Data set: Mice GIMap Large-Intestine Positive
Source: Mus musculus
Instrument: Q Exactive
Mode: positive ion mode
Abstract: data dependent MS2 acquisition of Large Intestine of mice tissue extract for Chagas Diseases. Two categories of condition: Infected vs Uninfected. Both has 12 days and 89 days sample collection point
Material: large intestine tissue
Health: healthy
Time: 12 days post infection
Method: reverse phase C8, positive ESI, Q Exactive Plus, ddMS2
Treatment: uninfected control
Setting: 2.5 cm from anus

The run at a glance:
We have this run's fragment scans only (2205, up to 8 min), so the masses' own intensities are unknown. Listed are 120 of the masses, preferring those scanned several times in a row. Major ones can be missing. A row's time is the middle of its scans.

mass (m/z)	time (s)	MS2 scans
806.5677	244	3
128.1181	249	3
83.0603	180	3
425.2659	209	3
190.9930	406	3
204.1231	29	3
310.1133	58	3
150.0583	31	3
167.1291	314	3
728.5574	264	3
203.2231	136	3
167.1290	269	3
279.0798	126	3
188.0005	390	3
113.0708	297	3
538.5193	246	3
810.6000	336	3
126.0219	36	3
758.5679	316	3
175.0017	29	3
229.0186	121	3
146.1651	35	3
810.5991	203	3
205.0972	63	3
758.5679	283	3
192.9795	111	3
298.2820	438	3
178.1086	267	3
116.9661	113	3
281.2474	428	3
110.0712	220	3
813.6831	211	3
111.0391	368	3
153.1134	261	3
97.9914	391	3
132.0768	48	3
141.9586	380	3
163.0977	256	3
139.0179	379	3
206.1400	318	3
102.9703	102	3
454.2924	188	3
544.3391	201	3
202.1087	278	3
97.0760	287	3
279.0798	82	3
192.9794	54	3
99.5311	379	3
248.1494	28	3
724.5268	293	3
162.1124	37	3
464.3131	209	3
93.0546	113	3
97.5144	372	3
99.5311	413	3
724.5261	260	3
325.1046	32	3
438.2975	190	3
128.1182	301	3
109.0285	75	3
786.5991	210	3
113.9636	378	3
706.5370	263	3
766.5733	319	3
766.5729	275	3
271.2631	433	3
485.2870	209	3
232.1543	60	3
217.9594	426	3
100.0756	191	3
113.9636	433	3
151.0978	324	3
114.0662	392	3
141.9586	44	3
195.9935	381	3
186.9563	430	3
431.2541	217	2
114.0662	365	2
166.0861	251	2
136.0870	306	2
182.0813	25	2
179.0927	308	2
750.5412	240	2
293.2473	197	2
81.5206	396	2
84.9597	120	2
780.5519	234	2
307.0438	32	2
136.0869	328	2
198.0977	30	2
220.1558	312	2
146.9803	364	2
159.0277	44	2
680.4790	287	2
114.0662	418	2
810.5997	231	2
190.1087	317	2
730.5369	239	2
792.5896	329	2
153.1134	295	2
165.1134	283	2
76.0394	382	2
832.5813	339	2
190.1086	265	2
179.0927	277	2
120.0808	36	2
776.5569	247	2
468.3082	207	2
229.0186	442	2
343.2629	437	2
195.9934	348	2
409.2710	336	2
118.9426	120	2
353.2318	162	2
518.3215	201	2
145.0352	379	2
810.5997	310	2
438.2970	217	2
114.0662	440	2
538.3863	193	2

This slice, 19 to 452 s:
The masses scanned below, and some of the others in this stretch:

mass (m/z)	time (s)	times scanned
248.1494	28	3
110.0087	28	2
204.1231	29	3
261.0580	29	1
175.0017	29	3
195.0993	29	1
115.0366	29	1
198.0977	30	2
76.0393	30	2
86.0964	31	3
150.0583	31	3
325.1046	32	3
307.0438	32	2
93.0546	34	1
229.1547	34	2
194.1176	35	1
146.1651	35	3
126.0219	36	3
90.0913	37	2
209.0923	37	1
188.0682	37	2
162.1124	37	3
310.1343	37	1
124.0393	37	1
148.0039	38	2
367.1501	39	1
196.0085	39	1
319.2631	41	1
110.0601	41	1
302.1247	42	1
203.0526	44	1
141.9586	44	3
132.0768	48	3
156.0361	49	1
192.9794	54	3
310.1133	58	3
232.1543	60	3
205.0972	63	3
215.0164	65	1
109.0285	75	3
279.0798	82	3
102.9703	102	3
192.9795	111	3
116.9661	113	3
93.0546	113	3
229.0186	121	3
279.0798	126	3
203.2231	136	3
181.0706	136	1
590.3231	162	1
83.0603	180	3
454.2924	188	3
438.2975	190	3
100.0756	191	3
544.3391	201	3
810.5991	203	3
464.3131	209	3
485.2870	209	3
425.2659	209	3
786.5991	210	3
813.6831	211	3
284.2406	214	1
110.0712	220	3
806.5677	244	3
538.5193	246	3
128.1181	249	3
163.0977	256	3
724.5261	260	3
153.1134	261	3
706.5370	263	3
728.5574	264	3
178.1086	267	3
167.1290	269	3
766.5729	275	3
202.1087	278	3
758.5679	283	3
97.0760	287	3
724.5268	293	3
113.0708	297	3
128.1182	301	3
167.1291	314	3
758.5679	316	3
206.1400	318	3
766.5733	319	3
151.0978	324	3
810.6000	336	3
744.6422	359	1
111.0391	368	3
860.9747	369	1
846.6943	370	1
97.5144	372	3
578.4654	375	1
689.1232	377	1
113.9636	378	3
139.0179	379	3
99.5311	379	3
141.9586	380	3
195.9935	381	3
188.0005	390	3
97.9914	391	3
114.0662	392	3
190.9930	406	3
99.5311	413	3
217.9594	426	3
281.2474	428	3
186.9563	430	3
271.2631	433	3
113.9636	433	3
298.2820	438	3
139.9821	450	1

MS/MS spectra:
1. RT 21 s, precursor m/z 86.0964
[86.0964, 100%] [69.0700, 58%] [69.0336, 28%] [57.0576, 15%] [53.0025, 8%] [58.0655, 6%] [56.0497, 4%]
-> C5H12N+; most likely C5H11N as [M+H]+. No structure assigned. Confidence 0.80.
Peak formulas, by exact mass: 86.0964 precursor; 69.0700 C5H9+ loss of NH3; 58.0655 C3H8N+ loss of C2H4; 56.0497 C3H6N+ loss of C2H6
Chance of each structure for C5H11N [M+H]+: pentan-2-imine, CCCC(C)=N 0.06; Piperidine, C1CCNCC1 0.06; none of these 0.88

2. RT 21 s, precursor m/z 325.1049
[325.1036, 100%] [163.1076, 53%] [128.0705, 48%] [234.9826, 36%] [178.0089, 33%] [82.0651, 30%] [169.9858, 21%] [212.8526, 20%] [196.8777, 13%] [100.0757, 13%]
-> Fragments with one fitting formula: 163.1076 C6H15N2O3+, 128.0705 C6H10NO2+, 100.0757 C5H10NO+, 82.0651 C5H8N+.

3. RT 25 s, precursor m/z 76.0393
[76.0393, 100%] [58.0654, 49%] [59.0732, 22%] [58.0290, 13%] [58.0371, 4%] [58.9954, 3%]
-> C2H6NO2+; most likely C2H5NO2 as [M+H]+. No structure assigned.

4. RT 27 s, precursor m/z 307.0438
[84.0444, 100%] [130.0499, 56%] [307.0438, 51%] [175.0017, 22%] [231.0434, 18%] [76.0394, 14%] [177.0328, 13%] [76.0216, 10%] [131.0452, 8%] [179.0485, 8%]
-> Precursor loses C5H8O4 to 175.0017. Fragments with one fitting formula: 130.0499 C5H8NO3+, 84.0444 C4H6NO+, 76.0394 C2H6NO2+. Candidate ion formulas, none certain: C8H12N4O7P+ 0.35.

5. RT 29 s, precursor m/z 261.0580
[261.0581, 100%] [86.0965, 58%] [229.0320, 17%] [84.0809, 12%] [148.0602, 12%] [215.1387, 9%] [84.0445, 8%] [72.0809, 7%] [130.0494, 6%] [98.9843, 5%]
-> Precursor loses CH4O to 229.0320. Fragments with one fitting formula: 130.0494 C5H8NO3+, 84.0445 C4H6NO+.

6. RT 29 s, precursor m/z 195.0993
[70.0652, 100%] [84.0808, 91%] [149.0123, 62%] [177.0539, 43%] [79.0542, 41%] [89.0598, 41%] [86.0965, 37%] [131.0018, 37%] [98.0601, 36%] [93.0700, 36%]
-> Fragments with one fitting formula: 89.0598 C4H9O2+, 86.0965 C5H12N+, 84.0808 C5H10N+, 70.0652 C4H8N+.

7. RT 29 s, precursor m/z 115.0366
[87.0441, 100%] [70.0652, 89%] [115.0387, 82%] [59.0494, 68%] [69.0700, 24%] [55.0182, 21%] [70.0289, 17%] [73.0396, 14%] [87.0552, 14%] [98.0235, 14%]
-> Fragments with one fitting formula: 73.0396 C2H5N2O+, 70.0289 C3H4NO+, 59.0494 C3H7O+.

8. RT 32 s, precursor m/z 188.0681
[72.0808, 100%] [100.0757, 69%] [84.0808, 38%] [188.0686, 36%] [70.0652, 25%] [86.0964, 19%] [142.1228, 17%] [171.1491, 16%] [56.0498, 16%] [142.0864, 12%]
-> Composition C9H11NNaO2+; not identified further. This ion alone may not settle the call.

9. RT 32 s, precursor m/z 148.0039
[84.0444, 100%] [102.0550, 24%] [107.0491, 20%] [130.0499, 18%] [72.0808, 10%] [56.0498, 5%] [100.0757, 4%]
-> Composition C2H7NNaO3S+; not identified further. This ion alone may not settle the call. Some main peaks are unassigned, so the spectrum may be mixed.

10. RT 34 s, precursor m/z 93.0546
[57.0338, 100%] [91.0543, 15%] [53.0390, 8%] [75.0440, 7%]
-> Tentatively Glycerol, OCC(O)CO (C3H8O3, [M+H]+). Confidence 0.57.
Peak formulas, by exact mass: 75.0440 C3H7O2+ loss of H2O; 57.0338 C3H5O+ loss of 2 H2O
Chance of each structure for C3H8O3 [M+H]+: Glycerol, OCC(O)CO 0.57; none of these 0.43

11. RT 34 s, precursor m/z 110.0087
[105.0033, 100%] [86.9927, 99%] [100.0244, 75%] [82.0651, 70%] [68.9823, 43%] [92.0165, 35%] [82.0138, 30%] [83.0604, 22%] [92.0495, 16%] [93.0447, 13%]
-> Probably not a sample metabolite as such: magnesium adduct ion, MgC3H4NO2+. Confidence 0.83.

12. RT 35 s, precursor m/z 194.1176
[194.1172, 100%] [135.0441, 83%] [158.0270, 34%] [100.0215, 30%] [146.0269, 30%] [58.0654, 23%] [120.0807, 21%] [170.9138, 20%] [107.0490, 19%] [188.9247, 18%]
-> C11H16NO2+; most likely C11H15NO2 as [M+H]+. No structure assigned.

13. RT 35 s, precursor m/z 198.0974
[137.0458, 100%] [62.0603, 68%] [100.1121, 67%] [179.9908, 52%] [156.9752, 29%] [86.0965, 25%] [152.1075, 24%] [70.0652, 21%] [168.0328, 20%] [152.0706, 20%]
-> Tentative composition C6H16NO6+. This ion alone may not settle the call.

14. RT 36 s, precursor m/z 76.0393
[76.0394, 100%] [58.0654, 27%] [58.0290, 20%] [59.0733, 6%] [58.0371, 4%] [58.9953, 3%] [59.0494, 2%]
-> C2H6NO2+; most likely C2H5NO2 as [M+H]+. No structure assigned.

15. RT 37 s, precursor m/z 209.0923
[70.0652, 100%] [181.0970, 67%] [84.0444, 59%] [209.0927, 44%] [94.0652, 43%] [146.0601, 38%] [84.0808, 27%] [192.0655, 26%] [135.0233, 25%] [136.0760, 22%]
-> Tentative composition C10H13N2O3+. Confidence 0.84.
Peak formulas, by exact mass: 209.0927 precursor; 192.0655 C10H10NO3+ loss of NH3; 181.0970 C9H13N2O2+ loss of CO; 146.0601 C9H8NO+ loss of CH5NO2; 136.0760 C8H10NO+ loss of C2H3NO2; 94.0652 C6H8N+; 84.0808 C5H10N+; 84.0444 C4H6NO+; 70.0652 C4H8N+
Chance of each structure for C10H12N2O3 [M+H]+: Kynurenine, Nc1ccccc1C(=O)CC(N)C(=O)O 0.11; none of these 0.89

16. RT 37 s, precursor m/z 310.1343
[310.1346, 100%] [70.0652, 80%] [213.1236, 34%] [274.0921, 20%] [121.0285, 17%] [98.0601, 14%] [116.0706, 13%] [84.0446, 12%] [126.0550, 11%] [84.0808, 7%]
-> Fragments with one fitting formula: 98.0601 C5H8NO+, 84.0808 C5H10N+, 84.0446 C4H6NO+, 70.0652 C4H8N+.

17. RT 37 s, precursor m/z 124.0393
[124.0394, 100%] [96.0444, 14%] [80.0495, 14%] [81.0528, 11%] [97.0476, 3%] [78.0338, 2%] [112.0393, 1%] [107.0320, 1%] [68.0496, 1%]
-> [M+H]+ of C6H5NO2; a weak lead is nicotinic acid, O=C(O)c1cccnc1 or something close to it. Confidence 0.68.
Peak formulas, by exact mass: 124.0394 precursor; 96.0444 C5H6NO+ loss of CO; 80.0495 C5H6N+ loss of CO2; 78.0338 C5H4N+ loss of CH2O2; 68.0496 C4H6N+ loss of C2O2
Chance of each structure for C6H5NO2 [M+H]+: nicotinic acid, O=C(O)c1cccnc1 0.43; none of these 0.57

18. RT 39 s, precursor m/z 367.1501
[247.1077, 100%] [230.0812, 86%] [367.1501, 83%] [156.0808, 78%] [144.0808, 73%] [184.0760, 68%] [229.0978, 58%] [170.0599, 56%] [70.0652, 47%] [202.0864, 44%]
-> The ion at 184.0760 would be the monomer if this is a proton-bound dimer. Candidate ion formulas, none certain: C17H23N2O7+ 0.88. Top candidate: [M+H]+ of C17H22N2O7. Under C17H23N2O7+: assigned product ions: 247.1077 C13H15N2O3+, 230.0812 C13H12NO3+, 229.0978 C13H13N2O2+, 202.0864 C12H12NO2+, 184.0760 C12H10NO+, 170.0599 C11H8NO+, 156.0808 C11H10N+, 144.0808 C10H10N+, 70.0652 C4H8N+.

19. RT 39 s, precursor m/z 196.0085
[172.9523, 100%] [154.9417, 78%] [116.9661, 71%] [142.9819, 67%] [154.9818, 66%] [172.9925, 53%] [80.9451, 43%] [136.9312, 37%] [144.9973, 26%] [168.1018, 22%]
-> Reads as inorganic or metal-containing ion. Confidence 0.80.

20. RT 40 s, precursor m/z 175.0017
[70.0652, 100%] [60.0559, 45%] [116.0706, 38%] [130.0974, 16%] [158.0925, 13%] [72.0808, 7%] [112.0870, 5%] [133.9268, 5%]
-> Unknown.

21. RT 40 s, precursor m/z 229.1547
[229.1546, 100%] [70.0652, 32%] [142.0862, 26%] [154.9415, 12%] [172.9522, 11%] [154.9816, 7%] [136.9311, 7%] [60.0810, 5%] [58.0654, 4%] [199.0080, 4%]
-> Tentative composition C11H21N2O3+. Confidence 0.82. Likely class: Carboxylic acids and derivatives.
Peak formulas, by exact mass: 229.1546 precursor; 142.0862 C7H12NO2+ loss of C4H9NO; 70.0652 C4H8N+; 60.0810 C3H10N+; 58.0654 C3H8N+
Chance of each structure for C11H20N2O3 [M]+: Tmap, CC(C(=O)N1CCCC1C(=O)[O-])[N+](C)(C)C 0.24; none of these 0.76

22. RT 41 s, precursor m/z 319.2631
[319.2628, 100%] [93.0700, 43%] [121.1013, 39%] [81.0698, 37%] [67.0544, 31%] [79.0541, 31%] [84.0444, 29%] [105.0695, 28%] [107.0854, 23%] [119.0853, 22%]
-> Fragments with one fitting formula: 121.1013 C9H13+, 119.0853 C9H11+, 107.0854 C8H11+, 105.0695 C8H9+, 93.0700 C7H9+, 84.0444 C4H6NO+, 81.0698 C6H9+, 79.0541 C6H7+, 67.0544 C5H7+.

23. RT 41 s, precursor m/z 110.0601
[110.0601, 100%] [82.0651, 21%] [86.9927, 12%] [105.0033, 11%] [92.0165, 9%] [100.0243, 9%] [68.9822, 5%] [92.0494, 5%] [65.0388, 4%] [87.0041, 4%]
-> Composition C6H8NO+; not identified further. This scan alone may not settle the call.

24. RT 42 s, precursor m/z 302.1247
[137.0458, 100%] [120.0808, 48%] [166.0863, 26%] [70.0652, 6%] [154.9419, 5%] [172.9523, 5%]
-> Candidate ion formulas, none certain: C14H16N5O3+ 0.89. Top candidate: [M+H]+ of C14H15N5O3. Under C14H16N5O3+: assigned product ions: 166.0863 C9H12NO2+, 137.0458 C5H5N4O+, 120.0808 C8H10N+, 70.0652 C4H8N+.

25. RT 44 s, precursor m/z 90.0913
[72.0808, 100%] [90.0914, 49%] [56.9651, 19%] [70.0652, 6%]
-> [M+H]+ of C4H11NO; a weak lead is Dimethylethanolamine, CN(C)CCO or something close to it. Confidence 0.51.
Peak formulas, by exact mass: 90.0914 precursor; 72.0808 C4H10N+ loss of H2O
Chance of each structure for C4H11NO [M+H]+: Dimethylethanolamine, CN(C)CCO 0.49; none of these 0.51

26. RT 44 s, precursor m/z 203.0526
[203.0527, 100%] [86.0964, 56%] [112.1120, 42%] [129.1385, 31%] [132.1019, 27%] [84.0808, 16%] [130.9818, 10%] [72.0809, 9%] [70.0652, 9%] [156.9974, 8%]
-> Not annotated.

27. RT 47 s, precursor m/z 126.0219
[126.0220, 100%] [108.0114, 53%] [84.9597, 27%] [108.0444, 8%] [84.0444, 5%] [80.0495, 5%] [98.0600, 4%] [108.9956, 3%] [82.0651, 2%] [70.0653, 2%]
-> [M+H]+ of C2H7NO3S: Taurine, NCCS(=O)(=O)O. Confidence 0.97.
Peak formulas, by exact mass: 126.0220 precursor; 108.9956 C2H5O3S+ loss of NH3; 108.0114 C2H6NO2S+ loss of H2O
Chance of each structure for C2H7NO3S [M+H]+: Taurine, NCCS(=O)(=O)O 0.97; none of these 0.03

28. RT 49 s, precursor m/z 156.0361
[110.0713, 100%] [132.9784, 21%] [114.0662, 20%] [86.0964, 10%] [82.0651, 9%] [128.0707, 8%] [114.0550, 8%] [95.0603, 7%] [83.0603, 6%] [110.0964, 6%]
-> Fragments with one fitting formula: 95.0603 C5H7N2+, 83.0603 C4H7N2+, 82.0651 C5H8N+.

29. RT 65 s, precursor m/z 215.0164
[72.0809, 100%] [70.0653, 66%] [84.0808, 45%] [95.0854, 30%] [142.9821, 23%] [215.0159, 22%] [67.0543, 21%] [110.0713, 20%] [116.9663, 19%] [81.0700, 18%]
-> Unassigned.

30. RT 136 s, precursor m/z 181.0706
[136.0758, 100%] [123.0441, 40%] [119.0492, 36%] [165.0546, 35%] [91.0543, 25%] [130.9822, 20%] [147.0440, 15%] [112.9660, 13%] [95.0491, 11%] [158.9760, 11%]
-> Composition C6H13O6+; not identified further. This scan alone may not settle the call. Some main peaks are unassigned, so the spectrum may be mixed.

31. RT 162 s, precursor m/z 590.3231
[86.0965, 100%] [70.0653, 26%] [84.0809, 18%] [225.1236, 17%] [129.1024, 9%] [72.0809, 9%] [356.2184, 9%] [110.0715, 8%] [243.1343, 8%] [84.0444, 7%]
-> Fragments with one fitting formula: 129.1024 C6H13N2O+, 110.0715 C5H8N3+, 86.0965 C5H12N+, 84.0809 C5H10N+, 84.0444 C4H6NO+, 72.0809 C4H10N+, 70.0653 C4H8N+.

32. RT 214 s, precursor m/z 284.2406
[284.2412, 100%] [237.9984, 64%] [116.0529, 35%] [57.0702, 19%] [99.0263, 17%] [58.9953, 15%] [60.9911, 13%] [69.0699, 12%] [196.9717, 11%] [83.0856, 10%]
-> Fragments with one fitting formula: 83.0856 C6H11+, 69.0699 C5H9+, 57.0702 C4H9+.

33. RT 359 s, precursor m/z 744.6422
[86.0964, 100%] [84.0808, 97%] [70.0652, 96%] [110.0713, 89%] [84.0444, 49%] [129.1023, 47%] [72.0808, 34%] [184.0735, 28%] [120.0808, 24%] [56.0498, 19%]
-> Fragments with one fitting formula: 129.1023 C6H13N2O+, 120.0808 C8H10N+, 110.0713 C5H8N3+, 86.0964 C5H12N+, 84.0808 C5H10N+, 84.0444 C4H6NO+, 72.0808 C4H10N+, 70.0652 C4H8N+, 56.0498 C3H6N+.

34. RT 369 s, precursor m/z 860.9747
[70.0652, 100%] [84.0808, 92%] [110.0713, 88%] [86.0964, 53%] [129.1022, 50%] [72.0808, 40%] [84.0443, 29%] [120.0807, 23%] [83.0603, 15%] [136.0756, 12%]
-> Fragments with one fitting formula: 136.0756 C8H10NO+, 129.1022 C6H13N2O+, 120.0807 C8H10N+, 110.0713 C5H8N3+, 86.0964 C5H12N+, 84.0808 C5H10N+, 84.0443 C4H6NO+, 83.0603 C4H7N2+, 72.0808 C4H10N+, 70.0652 C4H8N+.

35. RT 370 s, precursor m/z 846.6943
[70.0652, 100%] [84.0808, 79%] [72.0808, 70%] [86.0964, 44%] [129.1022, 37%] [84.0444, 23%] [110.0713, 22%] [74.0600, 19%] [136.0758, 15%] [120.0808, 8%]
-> Fragments with one fitting formula: 136.0758 C8H10NO+, 129.1022 C6H13N2O+, 120.0808 C8H10N+, 110.0713 C5H8N3+, 86.0964 C5H12N+, 84.0808 C5H10N+, 84.0444 C4H6NO+, 74.0600 C3H8NO+, 72.0808 C4H10N+, 70.0652 C4H8N+.

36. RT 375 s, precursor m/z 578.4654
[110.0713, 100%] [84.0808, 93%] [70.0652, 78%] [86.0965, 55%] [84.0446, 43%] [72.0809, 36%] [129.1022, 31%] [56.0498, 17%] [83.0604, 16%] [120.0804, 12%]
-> Fragments with one fitting formula: 129.1022 C6H13N2O+, 120.0804 C8H10N+, 110.0713 C5H8N3+, 86.0965 C5H12N+, 84.0808 C5H10N+, 84.0446 C4H6NO+, 83.0604 C4H7N2+, 72.0809 C4H10N+, 70.0652 C4H8N+, 56.0498 C3H6N+.

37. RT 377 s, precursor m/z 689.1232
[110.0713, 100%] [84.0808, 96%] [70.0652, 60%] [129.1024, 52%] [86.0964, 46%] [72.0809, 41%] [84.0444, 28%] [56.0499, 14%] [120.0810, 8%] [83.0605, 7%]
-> Fragments with one fitting formula: 129.1024 C6H13N2O+, 120.0810 C8H10N+, 110.0713 C5H8N3+, 86.0964 C5H12N+, 84.0808 C5H10N+, 84.0444 C4H6NO+, 83.0605 C4H7N2+, 72.0809 C4H10N+, 70.0652 C4H8N+, 56.0499 C3H6N+.

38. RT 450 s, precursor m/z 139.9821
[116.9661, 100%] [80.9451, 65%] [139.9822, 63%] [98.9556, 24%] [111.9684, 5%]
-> Reads as inorganic or metal-containing ion. Confidence 0.80.

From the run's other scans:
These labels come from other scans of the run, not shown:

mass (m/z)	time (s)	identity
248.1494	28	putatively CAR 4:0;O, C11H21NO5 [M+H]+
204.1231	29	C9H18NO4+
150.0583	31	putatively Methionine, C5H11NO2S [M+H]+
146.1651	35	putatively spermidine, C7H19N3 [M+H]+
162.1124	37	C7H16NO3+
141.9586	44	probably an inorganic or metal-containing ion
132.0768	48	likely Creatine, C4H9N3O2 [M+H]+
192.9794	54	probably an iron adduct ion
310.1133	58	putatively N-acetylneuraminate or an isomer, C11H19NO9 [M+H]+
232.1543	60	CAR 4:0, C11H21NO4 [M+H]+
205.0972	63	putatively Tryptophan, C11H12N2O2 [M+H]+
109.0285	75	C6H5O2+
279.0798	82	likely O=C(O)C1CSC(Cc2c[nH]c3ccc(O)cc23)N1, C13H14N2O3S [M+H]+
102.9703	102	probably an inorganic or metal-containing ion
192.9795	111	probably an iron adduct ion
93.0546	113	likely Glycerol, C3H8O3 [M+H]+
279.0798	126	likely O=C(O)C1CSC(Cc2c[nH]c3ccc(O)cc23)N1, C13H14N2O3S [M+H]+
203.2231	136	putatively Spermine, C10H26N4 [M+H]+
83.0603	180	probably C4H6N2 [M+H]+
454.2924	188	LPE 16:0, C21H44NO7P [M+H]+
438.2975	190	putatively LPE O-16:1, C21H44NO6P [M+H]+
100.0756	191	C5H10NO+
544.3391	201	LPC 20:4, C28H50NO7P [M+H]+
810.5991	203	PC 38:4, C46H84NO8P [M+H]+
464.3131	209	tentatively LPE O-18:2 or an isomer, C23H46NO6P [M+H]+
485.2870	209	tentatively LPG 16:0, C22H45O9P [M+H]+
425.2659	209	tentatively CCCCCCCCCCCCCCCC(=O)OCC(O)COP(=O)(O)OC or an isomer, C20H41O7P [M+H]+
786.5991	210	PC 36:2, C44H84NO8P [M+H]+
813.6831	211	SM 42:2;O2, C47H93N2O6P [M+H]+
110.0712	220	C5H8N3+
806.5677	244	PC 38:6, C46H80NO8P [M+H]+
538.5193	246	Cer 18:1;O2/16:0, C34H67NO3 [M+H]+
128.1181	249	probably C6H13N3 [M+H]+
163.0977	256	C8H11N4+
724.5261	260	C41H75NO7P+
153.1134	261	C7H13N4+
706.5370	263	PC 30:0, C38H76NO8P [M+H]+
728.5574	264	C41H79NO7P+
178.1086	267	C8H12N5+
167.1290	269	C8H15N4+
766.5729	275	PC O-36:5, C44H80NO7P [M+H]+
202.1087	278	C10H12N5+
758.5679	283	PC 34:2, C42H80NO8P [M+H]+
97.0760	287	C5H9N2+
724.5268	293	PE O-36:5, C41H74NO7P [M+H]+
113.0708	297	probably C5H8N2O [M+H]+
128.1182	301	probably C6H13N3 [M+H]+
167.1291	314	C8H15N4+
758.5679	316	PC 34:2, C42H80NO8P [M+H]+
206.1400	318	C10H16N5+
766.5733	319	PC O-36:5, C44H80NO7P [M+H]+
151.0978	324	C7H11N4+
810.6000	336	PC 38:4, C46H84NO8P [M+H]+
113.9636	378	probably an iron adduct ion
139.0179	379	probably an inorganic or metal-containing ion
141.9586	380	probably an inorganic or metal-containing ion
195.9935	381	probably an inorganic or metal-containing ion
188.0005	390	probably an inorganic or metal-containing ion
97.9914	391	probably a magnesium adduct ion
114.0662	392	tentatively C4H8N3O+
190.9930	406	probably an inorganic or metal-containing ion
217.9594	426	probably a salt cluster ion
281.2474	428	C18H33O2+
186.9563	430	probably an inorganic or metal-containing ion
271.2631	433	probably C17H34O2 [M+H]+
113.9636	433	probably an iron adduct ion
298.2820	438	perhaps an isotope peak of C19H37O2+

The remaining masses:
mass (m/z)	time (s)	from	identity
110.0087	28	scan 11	probably a magnesium adduct ion
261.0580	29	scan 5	unknown
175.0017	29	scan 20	unknown
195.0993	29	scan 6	unknown
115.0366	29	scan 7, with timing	probably [M+Na]+ of the molecule that gives 93.0546 (tentatively Glycerol)
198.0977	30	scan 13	tentatively C6H16NO6+
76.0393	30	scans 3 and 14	probably C2H5NO2 [M+H]+
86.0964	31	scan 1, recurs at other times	probably C5H11N [M+H]+ (perhaps background, or a peak's tail)
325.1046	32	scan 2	unknown
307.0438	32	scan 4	unknown
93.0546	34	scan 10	tentatively Glycerol, C3H8O3 [M+H]+
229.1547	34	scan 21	tentatively C11H21N2O3+
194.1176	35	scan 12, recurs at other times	probably C11H15NO2 [M+H]+ (perhaps background, or a peak's tail)
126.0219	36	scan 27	Taurine, C2H7NO3S [M+H]+
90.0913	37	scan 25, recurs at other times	tentatively Dimethylethanolamine or an isomer, C4H11NO [M+H]+ (perhaps background, or a peak's tail)
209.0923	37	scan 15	tentatively C10H13N2O3+
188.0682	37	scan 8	probably C9H11NNaO2+
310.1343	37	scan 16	unknown
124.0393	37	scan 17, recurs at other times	tentatively nicotinic acid or an isomer, C6H5NO2 [M+H]+ (perhaps background, or a peak's tail)
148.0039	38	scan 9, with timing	probably [M+Na]+ of the molecule that gives 126.0219 (Taurine)
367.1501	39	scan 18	unknown
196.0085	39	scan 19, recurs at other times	probably an inorganic or metal-containing ion (perhaps background, or a peak's tail)
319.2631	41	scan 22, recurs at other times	unknown (perhaps background, or a peak's tail)
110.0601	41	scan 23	probably C6H8NO+
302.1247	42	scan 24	unknown
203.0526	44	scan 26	unknown
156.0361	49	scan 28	unknown
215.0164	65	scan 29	unknown
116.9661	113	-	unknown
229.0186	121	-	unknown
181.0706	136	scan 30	probably C6H13O6+ (the spectrum may be mixed)
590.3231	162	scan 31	unknown
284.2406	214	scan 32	unknown
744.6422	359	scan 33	unknown
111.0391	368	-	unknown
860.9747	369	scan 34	unknown
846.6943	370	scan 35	unknown
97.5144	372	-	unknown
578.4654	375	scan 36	unknown
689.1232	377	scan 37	unknown
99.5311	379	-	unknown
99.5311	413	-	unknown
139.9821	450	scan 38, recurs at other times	probably an inorganic or metal-containing ion (perhaps background, or a peak's tail)

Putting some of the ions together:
- At 34 s, 2 masses probably come from one molecule, tentatively Glycerol (C3H8O3): 93.0546 [M+H]+ and 115.0366 [M+Na]+.
- At 36 s, 2 masses probably come from one molecule, Taurine (C2H7NO3S): 126.0219 [M+H]+ and 148.0039 [M+Na]+.